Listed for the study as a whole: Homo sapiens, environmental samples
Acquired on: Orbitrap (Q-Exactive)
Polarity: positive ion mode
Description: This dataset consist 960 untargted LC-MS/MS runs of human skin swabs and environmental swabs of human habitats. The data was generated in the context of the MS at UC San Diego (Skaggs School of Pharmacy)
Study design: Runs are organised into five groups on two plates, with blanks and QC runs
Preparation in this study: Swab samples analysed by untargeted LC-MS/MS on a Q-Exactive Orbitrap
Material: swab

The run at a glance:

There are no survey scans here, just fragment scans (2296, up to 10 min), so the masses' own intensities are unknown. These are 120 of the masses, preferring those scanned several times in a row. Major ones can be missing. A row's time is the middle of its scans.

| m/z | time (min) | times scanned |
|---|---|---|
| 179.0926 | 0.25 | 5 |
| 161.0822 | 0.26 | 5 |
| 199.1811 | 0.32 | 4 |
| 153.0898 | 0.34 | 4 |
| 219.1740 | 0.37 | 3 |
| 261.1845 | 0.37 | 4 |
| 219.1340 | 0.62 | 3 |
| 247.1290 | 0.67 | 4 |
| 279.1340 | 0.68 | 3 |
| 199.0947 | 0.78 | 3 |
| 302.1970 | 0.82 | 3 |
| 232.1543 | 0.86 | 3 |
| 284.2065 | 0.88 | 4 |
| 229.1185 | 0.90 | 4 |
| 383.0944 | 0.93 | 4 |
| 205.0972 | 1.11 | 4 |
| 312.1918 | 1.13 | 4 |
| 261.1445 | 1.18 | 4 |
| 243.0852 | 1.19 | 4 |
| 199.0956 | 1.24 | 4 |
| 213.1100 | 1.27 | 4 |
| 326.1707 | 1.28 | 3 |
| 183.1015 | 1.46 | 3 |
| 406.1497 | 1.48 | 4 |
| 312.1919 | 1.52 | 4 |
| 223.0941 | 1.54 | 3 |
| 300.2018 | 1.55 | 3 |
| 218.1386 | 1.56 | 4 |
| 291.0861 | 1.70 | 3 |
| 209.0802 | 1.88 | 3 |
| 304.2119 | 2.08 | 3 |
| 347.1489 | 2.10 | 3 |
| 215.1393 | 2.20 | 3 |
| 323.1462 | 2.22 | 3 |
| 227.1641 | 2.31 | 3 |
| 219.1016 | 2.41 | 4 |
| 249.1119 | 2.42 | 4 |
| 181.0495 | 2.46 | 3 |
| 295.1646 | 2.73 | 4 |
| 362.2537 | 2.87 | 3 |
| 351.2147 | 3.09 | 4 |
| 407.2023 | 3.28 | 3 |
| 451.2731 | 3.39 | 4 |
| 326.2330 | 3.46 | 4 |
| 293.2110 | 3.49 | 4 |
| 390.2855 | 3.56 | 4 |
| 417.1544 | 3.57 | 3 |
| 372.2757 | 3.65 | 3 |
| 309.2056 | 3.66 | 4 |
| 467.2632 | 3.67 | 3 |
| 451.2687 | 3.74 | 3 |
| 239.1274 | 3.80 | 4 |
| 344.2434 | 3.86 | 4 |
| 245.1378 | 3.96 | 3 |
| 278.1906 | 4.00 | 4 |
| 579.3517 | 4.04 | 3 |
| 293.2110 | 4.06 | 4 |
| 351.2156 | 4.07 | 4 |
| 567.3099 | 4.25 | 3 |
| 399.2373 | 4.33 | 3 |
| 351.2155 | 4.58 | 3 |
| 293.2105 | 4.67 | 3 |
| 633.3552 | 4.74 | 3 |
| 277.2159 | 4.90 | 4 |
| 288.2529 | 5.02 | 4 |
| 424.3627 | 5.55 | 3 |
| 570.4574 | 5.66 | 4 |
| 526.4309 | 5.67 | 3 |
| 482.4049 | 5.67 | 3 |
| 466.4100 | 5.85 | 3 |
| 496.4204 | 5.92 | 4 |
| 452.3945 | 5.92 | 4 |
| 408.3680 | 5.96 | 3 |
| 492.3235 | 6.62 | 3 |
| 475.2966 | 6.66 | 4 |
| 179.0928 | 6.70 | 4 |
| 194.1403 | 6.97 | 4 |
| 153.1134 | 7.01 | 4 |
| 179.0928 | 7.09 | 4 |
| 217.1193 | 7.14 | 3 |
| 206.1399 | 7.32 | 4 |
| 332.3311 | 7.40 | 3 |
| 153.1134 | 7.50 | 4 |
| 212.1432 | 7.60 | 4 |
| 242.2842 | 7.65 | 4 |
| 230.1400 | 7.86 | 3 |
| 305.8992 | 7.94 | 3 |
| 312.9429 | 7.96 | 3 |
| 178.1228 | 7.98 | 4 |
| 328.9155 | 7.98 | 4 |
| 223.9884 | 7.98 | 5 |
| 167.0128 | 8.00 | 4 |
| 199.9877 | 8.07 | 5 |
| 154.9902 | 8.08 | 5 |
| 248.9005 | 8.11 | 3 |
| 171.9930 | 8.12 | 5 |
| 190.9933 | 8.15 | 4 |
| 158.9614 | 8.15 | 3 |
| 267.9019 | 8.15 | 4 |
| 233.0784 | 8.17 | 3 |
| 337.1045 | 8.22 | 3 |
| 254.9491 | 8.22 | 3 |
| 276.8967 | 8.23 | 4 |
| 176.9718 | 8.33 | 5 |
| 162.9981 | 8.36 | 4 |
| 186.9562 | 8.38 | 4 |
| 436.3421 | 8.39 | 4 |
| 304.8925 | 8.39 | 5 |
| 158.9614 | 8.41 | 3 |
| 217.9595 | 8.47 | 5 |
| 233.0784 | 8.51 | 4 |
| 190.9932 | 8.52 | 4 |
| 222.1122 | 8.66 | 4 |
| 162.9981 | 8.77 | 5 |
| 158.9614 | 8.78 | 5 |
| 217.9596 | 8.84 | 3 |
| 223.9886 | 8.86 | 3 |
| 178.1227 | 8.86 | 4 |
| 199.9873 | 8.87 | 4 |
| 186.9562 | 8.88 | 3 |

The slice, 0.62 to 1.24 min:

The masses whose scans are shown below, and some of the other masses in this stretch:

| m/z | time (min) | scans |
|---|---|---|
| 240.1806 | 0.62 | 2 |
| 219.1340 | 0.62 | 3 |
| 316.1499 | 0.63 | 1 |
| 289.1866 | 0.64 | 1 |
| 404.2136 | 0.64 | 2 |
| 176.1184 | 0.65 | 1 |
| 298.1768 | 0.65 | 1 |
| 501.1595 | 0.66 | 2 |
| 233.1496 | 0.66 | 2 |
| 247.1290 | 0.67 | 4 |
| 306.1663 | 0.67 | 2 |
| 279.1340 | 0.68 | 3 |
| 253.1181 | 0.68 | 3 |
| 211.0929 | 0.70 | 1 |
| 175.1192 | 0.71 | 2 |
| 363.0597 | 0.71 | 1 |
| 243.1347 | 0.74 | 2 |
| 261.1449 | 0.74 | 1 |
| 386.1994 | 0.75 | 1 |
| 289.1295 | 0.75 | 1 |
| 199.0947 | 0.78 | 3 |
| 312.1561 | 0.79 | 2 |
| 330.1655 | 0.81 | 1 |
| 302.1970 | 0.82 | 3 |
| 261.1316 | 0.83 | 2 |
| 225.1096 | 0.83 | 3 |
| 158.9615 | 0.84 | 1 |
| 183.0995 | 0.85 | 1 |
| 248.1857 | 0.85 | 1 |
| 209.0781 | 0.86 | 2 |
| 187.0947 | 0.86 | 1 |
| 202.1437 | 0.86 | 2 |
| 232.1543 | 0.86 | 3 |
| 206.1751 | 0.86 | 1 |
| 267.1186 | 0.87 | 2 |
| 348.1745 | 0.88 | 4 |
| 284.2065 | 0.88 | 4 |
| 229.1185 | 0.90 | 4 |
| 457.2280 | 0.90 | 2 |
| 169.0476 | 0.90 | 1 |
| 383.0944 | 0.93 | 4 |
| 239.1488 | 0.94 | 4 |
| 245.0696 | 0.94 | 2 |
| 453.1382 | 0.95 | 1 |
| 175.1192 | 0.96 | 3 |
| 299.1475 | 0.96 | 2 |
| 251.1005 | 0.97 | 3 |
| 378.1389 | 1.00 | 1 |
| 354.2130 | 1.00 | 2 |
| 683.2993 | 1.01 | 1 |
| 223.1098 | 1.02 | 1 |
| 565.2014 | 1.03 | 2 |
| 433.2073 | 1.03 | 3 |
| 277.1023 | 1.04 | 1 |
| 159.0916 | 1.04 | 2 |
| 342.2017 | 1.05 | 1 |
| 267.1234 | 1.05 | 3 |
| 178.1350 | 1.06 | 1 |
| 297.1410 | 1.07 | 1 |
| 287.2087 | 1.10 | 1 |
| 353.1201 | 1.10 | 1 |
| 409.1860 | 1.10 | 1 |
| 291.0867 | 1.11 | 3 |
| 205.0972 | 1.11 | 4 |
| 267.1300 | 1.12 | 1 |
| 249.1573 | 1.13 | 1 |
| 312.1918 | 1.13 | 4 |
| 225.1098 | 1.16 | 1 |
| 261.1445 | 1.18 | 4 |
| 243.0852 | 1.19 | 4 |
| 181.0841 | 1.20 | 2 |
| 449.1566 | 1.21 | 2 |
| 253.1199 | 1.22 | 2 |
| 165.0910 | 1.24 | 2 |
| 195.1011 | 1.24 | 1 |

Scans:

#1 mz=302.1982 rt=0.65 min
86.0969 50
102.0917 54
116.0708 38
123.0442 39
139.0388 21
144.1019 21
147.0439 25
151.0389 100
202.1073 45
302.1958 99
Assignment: Fragments with one fitting formula: 144.1019 C7H14NO2+, 116.0708 C5H10NO2+, 102.0917 C5H12NO+, 86.0969 C5H12N+. Commonly read as 86.0969 (leucine or isoleucine immonium), though other structures fit.

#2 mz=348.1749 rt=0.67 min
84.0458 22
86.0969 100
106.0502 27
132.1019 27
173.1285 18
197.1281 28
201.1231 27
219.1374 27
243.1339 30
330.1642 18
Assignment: Best ion formula, uncertain: C14H26N3O7+. Another ion of the same compound would help confirm this.
Fragment ions:
- m/z 243.1339 C11H19N2O4+
- m/z 219.1374 C12H17N3O+•
- m/z 201.1231 C9H17N2O3+
- m/z 197.1281 C10H17N2O2+
- m/z 173.1285 C8H17N2O2+
- m/z 132.1019 C6H14NO2+
- m/z 106.0502 C3H8NO3+
- m/z 86.0969 C5H12N+

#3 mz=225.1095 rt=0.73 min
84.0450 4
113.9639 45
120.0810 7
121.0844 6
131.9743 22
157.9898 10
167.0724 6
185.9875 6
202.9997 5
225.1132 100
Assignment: Fragments with one fitting formula: 120.0810 C8H10N+. Commonly read as 120.0810 (phenylalanine immonium), though other structures fit.

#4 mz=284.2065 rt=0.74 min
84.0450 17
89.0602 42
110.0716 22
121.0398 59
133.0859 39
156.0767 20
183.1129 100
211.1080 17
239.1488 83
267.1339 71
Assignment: Ion formula C12H30NO6+; adduct and structure open. A better scan would help confirm this. Much of the strong signal is not assigned to this ion.

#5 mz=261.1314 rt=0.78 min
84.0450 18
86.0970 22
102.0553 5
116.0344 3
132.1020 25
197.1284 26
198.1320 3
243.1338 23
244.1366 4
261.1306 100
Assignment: Fragments with one fitting formula: 132.1020 C6H14NO2+, 102.0553 C4H8NO2+, 86.0970 C5H12N+, 84.0450 C4H6NO+. Commonly read as 86.0970 (leucine or isoleucine immonium), 84.0450 (glutamate or glutamine fragment), though other structures fit.

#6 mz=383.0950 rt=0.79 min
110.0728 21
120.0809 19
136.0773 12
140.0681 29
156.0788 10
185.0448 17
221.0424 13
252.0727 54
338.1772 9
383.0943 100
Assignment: Precursor loses C6H10O5 to 221.0424. Fragments with one fitting formula: 120.0809 C8H10N+. Commonly read as 120.0809 (phenylalanine immonium), though other structures fit.

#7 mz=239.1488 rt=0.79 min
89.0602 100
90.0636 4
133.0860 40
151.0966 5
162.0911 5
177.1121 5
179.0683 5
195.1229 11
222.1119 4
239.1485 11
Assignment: [M+H]+ of C10H22O6; best candidate, uncertain: pentaethylene glycol, OCCOCCOCCOCCOCCO.
Structure candidates for C10H22O6 [M+H]+, most likely first:
- pentaethylene glycol, OCCOCCOCCOCCOCCO: 52%
- something else: 48%
Fragment ions:
- m/z 239.1485 C10H23O6+ precursor
- m/z 195.1229 C8H19O5+ (loss of C2H4O)
- m/z 177.1121 C8H17O4+ (loss of C2H6O2)
- m/z 151.0966 C6H15O4+ (loss of C4H8O2)
- m/z 133.0860 C6H13O3+
- m/z 89.0602 C4H9O2+

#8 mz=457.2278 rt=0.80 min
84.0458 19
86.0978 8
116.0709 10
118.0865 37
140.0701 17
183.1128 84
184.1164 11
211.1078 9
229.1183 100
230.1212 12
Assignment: Best ion formula, uncertain: C20H33N4O8+. Likely class: Carboxylic acids and derivatives.
Fragment ions:
- m/z 229.1183 C10H17N2O4+
- m/z 211.1078 C10H15N2O3+
- m/z 183.1128 C9H15N2O2+
- m/z 140.0701 C7H10NO2+
- m/z 118.0865 C5H12NO2+
- m/z 116.0709 C5H10NO2+

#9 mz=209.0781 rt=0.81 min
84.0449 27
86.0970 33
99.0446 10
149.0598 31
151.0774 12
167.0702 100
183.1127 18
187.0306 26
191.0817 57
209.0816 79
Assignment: Fragments with one fitting formula: 99.0446 C5H7O2+.

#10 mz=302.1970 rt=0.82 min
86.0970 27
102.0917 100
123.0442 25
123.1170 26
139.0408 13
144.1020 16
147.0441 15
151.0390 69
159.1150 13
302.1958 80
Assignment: [M+H]+ of C15H27NO5; best candidate, uncertain: CC1(C)CC(OC(=O)CCC(=O)O)CC(C)(C)N1CCO.
Structure candidates for C15H27NO5 [M+H]+, most likely first:
- CC1(C)CC(OC(=O)CCC(=O)O)CC(C)(C)N1CCO: 67%
- something else: 33%
Fragment ions:
- m/z 302.1958 C15H28NO5+ precursor
- m/z 151.0390 C8H7O3+
- m/z 147.0441 C9H7O2+
- m/z 144.1020 C7H14NO2+
- m/z 123.1170 C9H15+
- m/z 123.0442 C7H7O2+
- m/z 102.0917 C5H12NO+
- m/z 86.0970 C5H12N+

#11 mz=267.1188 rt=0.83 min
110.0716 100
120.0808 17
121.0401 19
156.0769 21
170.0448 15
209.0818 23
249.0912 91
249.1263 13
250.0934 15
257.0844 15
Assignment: Fragments with one fitting formula: 156.0769 C6H10N3O2+.

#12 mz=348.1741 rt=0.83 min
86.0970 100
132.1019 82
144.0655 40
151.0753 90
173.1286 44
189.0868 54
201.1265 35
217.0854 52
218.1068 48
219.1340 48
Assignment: Fragments with one fitting formula: 173.1286 C8H17N2O2+, 144.0655 C6H10NO3+, 132.1019 C6H14NO2+, 86.0970 C5H12N+. Commonly read as 86.0970 (leucine or isoleucine immonium), though other structures fit.

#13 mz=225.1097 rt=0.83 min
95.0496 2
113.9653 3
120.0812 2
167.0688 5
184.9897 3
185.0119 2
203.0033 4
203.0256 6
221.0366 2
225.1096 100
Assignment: Fragments with one fitting formula: 120.0812 C8H10N+. Commonly read as 120.0812 (phenylalanine immonium), though other structures fit.

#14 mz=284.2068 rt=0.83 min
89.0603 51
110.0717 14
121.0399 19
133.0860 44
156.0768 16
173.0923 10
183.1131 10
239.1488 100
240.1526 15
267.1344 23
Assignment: Likely formula C12H26O6 ([M+NH4]+, ion C12H30NO6+). A better scan would help confirm this.
Structure candidates for C12H26O6 [M+NH4]+, most likely first:
- 3,6,9,12,15-Pentaoxaheptadecan-1-ol, CCOCCOCCOCCOCCOCCO: 49%
- something else: 51%
Fragment ions:
- m/z 239.1488 C10H23O6+ (loss of C2H7N)
- m/z 133.0860 C6H13O3+
- m/z 89.0603 C4H9O2+

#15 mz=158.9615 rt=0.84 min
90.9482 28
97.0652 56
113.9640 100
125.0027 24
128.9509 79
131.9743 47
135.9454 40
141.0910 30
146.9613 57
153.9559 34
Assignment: Likely salt cluster ion.

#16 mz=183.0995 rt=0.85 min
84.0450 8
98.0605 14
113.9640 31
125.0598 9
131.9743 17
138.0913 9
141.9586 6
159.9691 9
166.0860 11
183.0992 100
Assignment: Ion formula C6H11N6O+; adduct and structure open.

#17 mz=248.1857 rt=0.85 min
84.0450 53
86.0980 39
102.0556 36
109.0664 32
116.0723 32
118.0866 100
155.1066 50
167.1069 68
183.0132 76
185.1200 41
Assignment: Best ion formula, uncertain: C12H26NO4+. A better scan would help confirm this. Much of the strong signal is not assigned to this ion.

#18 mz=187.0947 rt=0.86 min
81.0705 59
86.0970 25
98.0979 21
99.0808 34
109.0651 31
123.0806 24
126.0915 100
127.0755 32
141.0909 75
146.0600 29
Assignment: Fragments with one fitting formula: 127.0755 C7H11O2+, 123.0806 C8H11O+.

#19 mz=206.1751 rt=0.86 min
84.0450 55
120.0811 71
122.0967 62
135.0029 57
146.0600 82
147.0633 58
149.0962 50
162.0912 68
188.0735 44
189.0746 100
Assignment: Best ion formula, uncertain: C10H24NO3+. A better scan would help confirm this. Much of the strong signal is not assigned to this ion.

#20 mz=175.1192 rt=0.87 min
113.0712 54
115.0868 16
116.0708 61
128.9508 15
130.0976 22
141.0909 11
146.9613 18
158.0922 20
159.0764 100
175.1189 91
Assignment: Ion formula C6H15N4O2+; adduct and structure open.
Fragment ions:
- m/z 175.1189 C6H15N4O2+ precursor
- m/z 158.0922 C6H12N3O2+ (loss of NH3)
- m/z 130.0976 C5H12N3O+ (loss of CH3NO)
- m/z 116.0708 C5H10NO2+ (loss of CH5N3)
- m/z 115.0868 C5H11N2O+ (loss of CH4N2O)
- m/z 113.0712 C5H9N2O+ (loss of CH6N2O)

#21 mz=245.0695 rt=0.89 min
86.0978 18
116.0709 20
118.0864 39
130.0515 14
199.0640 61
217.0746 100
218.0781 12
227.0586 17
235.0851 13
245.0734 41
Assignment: Likely metal adduct ion. A better scan would help confirm this.

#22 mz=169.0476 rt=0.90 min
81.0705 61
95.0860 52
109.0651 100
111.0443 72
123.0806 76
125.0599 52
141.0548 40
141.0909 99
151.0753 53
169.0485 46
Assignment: Best ion formula, uncertain: C6H10NaO4+. A better scan would help confirm this. Much of the strong signal is not assigned to this ion.

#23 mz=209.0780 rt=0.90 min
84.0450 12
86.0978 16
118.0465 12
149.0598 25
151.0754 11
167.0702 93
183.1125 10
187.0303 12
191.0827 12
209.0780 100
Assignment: Unassigned.

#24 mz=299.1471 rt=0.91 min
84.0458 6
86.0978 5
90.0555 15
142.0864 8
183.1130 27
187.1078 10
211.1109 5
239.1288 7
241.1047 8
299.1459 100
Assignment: Fragments with one fitting formula: 142.0864 C7H12NO2+, 90.0555 C3H8NO2+.

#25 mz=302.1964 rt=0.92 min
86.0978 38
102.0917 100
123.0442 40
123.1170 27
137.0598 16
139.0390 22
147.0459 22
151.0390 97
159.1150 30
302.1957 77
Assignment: [M+H]+ of C15H27NO5; best candidate, uncertain: CC1(C)CC(OC(=O)CCC(=O)O)CC(C)(C)N1CCO. A better scan would help confirm this.
Structure candidates for C15H27NO5 [M+H]+, most likely first:
- CC1(C)CC(OC(=O)CCC(=O)O)CC(C)(C)N1CCO: 66%
- something else: 34%
Fragment ions:
- m/z 302.1957 C15H28NO5+ precursor
- m/z 151.0390 C8H7O3+
- m/z 139.0390 C7H7O3+
- m/z 137.0598 C8H9O2+
- m/z 123.1170 C9H15+
- m/z 123.0442 C7H7O2+
- m/z 102.0917 C5H12NO+

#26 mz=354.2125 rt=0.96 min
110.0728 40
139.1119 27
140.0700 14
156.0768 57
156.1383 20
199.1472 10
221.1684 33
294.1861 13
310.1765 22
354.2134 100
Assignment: Best ion formula, uncertain: C16H28N5O4+.
Fragment ions:
- m/z 354.2134 C16H28N5O4+ precursor
- m/z 310.1765 C15H24N3O4+ (loss of CH4N2)
- m/z 156.1383 C9H18NO+
- m/z 156.0768 C6H10N3O2+
- m/z 140.0700 C7H10NO2+
- m/z 139.1119 C9H15O+

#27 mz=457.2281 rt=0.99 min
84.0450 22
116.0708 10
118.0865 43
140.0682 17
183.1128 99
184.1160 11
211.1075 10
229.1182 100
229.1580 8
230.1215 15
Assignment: Best ion formula, uncertain: C20H33N4O8+. Likely class: Carboxylic acids and derivatives.
Fragment ions:
- m/z 229.1580 C16H21O+
- m/z 229.1182 C10H17N2O4+
- m/z 211.1075 C10H15N2O3+
- m/z 183.1128 C9H15N2O2+
- m/z 118.0865 C5H12NO2+
- m/z 116.0708 C5H10NO2+
- m/z 84.0450 C4H6NO+

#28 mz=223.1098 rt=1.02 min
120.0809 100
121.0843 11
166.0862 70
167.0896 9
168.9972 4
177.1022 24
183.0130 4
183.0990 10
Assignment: Tentatively Glycyl-phenylalanine, NCC(=O)NC(Cc1ccccc1)C(=O)O or a related isomer (C11H14N2O3, [M+H]+).
Structure candidates for C11H14N2O3 [M+H]+, most likely first:
- Glycyl-phenylalanine, NCC(=O)NC(Cc1ccccc1)C(=O)O: 11%
- something else: 89%
Fragment ions:
- m/z 177.1022 C10H13N2O+ (loss of CH2O2)
- m/z 166.0862 C9H12NO2+ (loss of C2H3NO)
- m/z 120.0809 C8H10N+

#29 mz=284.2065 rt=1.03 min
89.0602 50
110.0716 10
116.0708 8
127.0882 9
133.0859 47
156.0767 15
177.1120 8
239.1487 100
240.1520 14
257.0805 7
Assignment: [M+NH4]+ of C12H26O6; best candidate, uncertain: 3,6,9,12,15-Pentaoxaheptadecan-1-ol, CCOCCOCCOCCOCCOCCO. Likely class: Organooxygen compounds.
Structure candidates for C12H26O6 [M+NH4]+, most likely first:
- 3,6,9,12,15-Pentaoxaheptadecan-1-ol, CCOCCOCCOCCOCCOCCO: 52%
- something else: 48%
Fragment ions:
- m/z 239.1487 C10H23O6+ (loss of C2H7N)
- m/z 133.0859 C6H13O3+
- m/z 89.0602 C4H9O2+

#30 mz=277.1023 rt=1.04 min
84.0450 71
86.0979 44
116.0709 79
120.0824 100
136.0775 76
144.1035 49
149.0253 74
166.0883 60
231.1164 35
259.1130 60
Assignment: Fragments with one fitting formula: 116.0709 C5H10NO2+, 84.0450 C4H6NO+. Commonly read as 84.0450 (glutamate or glutamine fragment), though other structures fit.

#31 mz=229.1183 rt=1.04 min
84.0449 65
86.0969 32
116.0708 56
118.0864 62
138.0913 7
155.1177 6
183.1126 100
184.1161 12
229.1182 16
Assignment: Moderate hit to Pyroglutamylvaline, C(=O)(NC(C(=O)O)C(C)C)C1CCC(=O)N1; C10H16N2O4 as [M+H]+. The formula is firmer than the structure.
Fragment ions:
- m/z 229.1182 C10H17N2O4+ precursor
- m/z 183.1126 C9H15N2O2+ (loss of CH2O2)
- m/z 155.1177 C8H15N2O+ (loss of C2H2O3)
- m/z 138.0913 C8H12NO+ (loss of C2H5NO3)
- m/z 118.0864 C5H12NO2+
- m/z 116.0708 C5H10NO2+
- m/z 86.0969 C5H12N+
- m/z 84.0449 C4H6NO+

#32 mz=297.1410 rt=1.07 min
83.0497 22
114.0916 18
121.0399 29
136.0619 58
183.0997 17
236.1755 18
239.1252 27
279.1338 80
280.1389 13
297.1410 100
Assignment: Fragments with one fitting formula: 136.0619 C5H6N5+, 114.0916 C6H12NO+, 83.0497 C5H7O+. Commonly read as 136.0619 (protonated adenine), though other structures fit.

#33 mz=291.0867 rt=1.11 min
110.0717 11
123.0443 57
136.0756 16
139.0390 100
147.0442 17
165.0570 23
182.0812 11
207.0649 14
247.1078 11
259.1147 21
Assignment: [M+H]+ of C15H14O6, probably epicatechin, Oc1cc(O)c2c(c1)OC(c1ccc(O)c(O)c1)C(O)C2. Likely class: Flavonoids.
Structure candidates for C15H14O6 [M+H]+, most likely first:
- epicatechin, Oc1cc(O)c2c(c1)OC(c1ccc(O)c(O)c1)C(O)C2: 78%
- Oc1cc(O)c(CC2OC2c2ccc(O)c(O)c2)c(O)c1: 3%
- something else: 19%
Fragment ions:
- m/z 207.0649 C11H11O4+ (loss of C4H4O2)
- m/z 147.0442 C9H7O2+
- m/z 139.0390 C7H7O3+
- m/z 123.0443 C7H7O2+

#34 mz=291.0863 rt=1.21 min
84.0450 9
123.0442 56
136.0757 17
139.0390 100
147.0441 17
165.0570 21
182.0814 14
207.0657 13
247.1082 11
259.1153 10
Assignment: [M+H]+ of C15H14O6; best candidate, uncertain: epicatechin, Oc1cc(O)c2c(c1)OC(c1ccc(O)c(O)c1)C(O)C2.
Structure candidates for C15H14O6 [M+H]+, most likely first:
- epicatechin, Oc1cc(O)c2c(c1)OC(c1ccc(O)c(O)c1)C(O)C2: 61%
- Oc1cc(O)c(CC2OC2c2ccc(O)c(O)c2)c(O)c1: 3%
- 2-(2,3-dihydroxyphenyl)-3,4-dihydro-2H-chromene-3,5,7-triol, Oc1cc(O)c2c(c1)OC(c1cccc(O)c1O)C(O)C2: 3%
- something else: 33%
Fragment ions:
- m/z 207.0657 C11H11O4+ (loss of C4H4O2)
- m/z 147.0441 C9H7O2+
- m/z 139.0390 C7H7O3+
- m/z 123.0442 C7H7O2+

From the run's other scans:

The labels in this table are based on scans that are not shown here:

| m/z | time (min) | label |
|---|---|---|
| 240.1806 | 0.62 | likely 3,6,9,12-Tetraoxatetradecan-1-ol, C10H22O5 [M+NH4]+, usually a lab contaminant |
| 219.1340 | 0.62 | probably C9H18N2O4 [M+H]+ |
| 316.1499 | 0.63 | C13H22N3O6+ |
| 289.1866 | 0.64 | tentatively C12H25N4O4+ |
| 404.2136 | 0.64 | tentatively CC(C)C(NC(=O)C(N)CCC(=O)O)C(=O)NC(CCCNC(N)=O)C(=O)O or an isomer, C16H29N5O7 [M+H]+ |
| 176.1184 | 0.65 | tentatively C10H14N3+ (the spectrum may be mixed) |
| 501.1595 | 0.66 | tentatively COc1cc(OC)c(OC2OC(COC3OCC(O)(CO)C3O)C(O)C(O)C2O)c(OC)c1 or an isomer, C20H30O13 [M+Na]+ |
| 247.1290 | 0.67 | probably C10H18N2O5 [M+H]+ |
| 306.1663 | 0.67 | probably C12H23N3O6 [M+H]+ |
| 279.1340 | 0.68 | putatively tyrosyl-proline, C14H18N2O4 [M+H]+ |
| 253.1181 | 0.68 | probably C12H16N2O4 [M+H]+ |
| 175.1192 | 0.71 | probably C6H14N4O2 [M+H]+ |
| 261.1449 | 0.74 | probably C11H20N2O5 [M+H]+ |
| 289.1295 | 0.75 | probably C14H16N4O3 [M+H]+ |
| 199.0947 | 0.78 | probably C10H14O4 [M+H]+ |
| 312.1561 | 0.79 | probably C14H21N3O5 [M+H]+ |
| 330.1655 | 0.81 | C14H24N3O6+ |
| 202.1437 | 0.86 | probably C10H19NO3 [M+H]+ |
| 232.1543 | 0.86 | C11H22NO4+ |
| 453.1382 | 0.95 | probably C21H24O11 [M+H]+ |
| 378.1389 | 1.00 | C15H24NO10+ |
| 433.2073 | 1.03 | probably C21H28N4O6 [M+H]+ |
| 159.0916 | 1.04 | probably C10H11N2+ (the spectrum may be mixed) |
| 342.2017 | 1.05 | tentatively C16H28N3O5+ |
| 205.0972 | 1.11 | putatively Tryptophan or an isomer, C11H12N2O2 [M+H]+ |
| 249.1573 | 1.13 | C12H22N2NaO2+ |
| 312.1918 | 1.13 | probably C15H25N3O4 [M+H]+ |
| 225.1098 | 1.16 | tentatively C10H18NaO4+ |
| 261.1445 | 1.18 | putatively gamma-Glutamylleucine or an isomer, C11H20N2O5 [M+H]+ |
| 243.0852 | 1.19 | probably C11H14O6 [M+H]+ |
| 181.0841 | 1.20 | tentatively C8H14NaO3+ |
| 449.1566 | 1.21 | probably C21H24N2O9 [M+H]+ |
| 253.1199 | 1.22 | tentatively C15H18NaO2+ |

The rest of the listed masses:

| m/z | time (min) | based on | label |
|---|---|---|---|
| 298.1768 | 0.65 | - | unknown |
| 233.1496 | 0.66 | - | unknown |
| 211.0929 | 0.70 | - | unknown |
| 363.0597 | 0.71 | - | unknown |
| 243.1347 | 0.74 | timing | probably [M+H-H2O]+ of the molecule that gives 261.1449 (C11H20N2O5) |
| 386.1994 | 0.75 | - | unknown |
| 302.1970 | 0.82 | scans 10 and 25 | tentatively CC1(C)CC(OC(=O)CCC(=O)O)CC(C)(C)N1CCO, C15H27NO5 [M+H]+, usually a lab contaminant |
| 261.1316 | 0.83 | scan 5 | unknown |
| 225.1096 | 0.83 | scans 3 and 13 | unknown |
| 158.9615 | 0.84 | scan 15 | probably a salt cluster ion |
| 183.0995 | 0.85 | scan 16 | probably C6H11N6O+ |
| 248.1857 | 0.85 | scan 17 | tentatively C12H26NO4+ (the spectrum may be mixed) |
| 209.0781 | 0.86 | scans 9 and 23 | unknown |
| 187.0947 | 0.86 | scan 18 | unknown |
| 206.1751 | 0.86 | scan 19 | tentatively C10H24NO3+ (the spectrum may be mixed) |
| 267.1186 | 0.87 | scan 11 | unknown |
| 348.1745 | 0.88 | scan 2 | tentatively C14H26N3O7+ |
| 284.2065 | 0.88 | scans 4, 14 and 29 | tentatively 3,6,9,12,15-Pentaoxaheptadecan-1-ol, C12H26O6 [M+NH4]+, usually a lab contaminant |
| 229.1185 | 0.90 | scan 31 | tentatively Pyroglutamylvaline or an isomer, C10H16N2O4 [M+H]+ |
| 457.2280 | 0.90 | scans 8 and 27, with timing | probably [2M+H]+ of the molecule that gives 229.1185 (tentatively Pyroglutamylvaline or an isomer) |
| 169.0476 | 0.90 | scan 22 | tentatively C6H10NaO4+ (the spectrum may be mixed) |
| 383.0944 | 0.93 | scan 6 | unknown |
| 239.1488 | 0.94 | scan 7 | tentatively pentaethylene glycol, C10H22O6 [M+H]+, usually a lab contaminant |
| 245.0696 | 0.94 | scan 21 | probably a metal adduct ion |
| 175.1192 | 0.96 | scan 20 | C6H15N4O2+ |
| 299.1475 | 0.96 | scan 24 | unknown |
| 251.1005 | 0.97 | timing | probably [M+Na]+ of the molecule that gives 229.1185 (tentatively Pyroglutamylvaline or an isomer) |
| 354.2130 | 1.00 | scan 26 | tentatively C16H28N5O4+ |
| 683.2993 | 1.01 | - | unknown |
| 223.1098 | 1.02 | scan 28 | tentatively Glycyl-phenylalanine or an isomer, C11H14N2O3 [M+H]+ |
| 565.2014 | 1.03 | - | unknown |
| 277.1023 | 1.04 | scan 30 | unknown |
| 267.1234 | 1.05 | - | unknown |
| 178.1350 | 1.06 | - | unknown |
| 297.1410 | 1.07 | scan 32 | unknown |
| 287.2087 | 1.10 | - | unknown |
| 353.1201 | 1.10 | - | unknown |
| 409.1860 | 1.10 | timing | probably [2M+H]+ of the molecule that gives 205.0972 (putatively Tryptophan or an isomer) |
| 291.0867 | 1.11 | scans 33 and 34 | likely epicatechin, C15H14O6 [M+H]+ |
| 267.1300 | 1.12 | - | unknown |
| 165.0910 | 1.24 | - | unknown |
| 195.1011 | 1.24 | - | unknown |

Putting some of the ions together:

- At 0.74 min, 2 masses probably come from one molecule, C11H20N2O5: 261.1449 [M+H]+ and 243.1347 [M+H-H2O]+.
- At 0.90 min, 3 masses probably come from one molecule, tentatively Pyroglutamylvaline or an isomer (C10H16N2O4): 229.1185 [M+H]+, 251.1005 [M+Na]+ and 457.2280 [2M+H]+.
- At 1.11 min, 2 masses probably come from one molecule, putatively Tryptophan or an isomer (C11H12N2O2): 205.0972 [M+H]+ and 409.1860 [2M+H]+.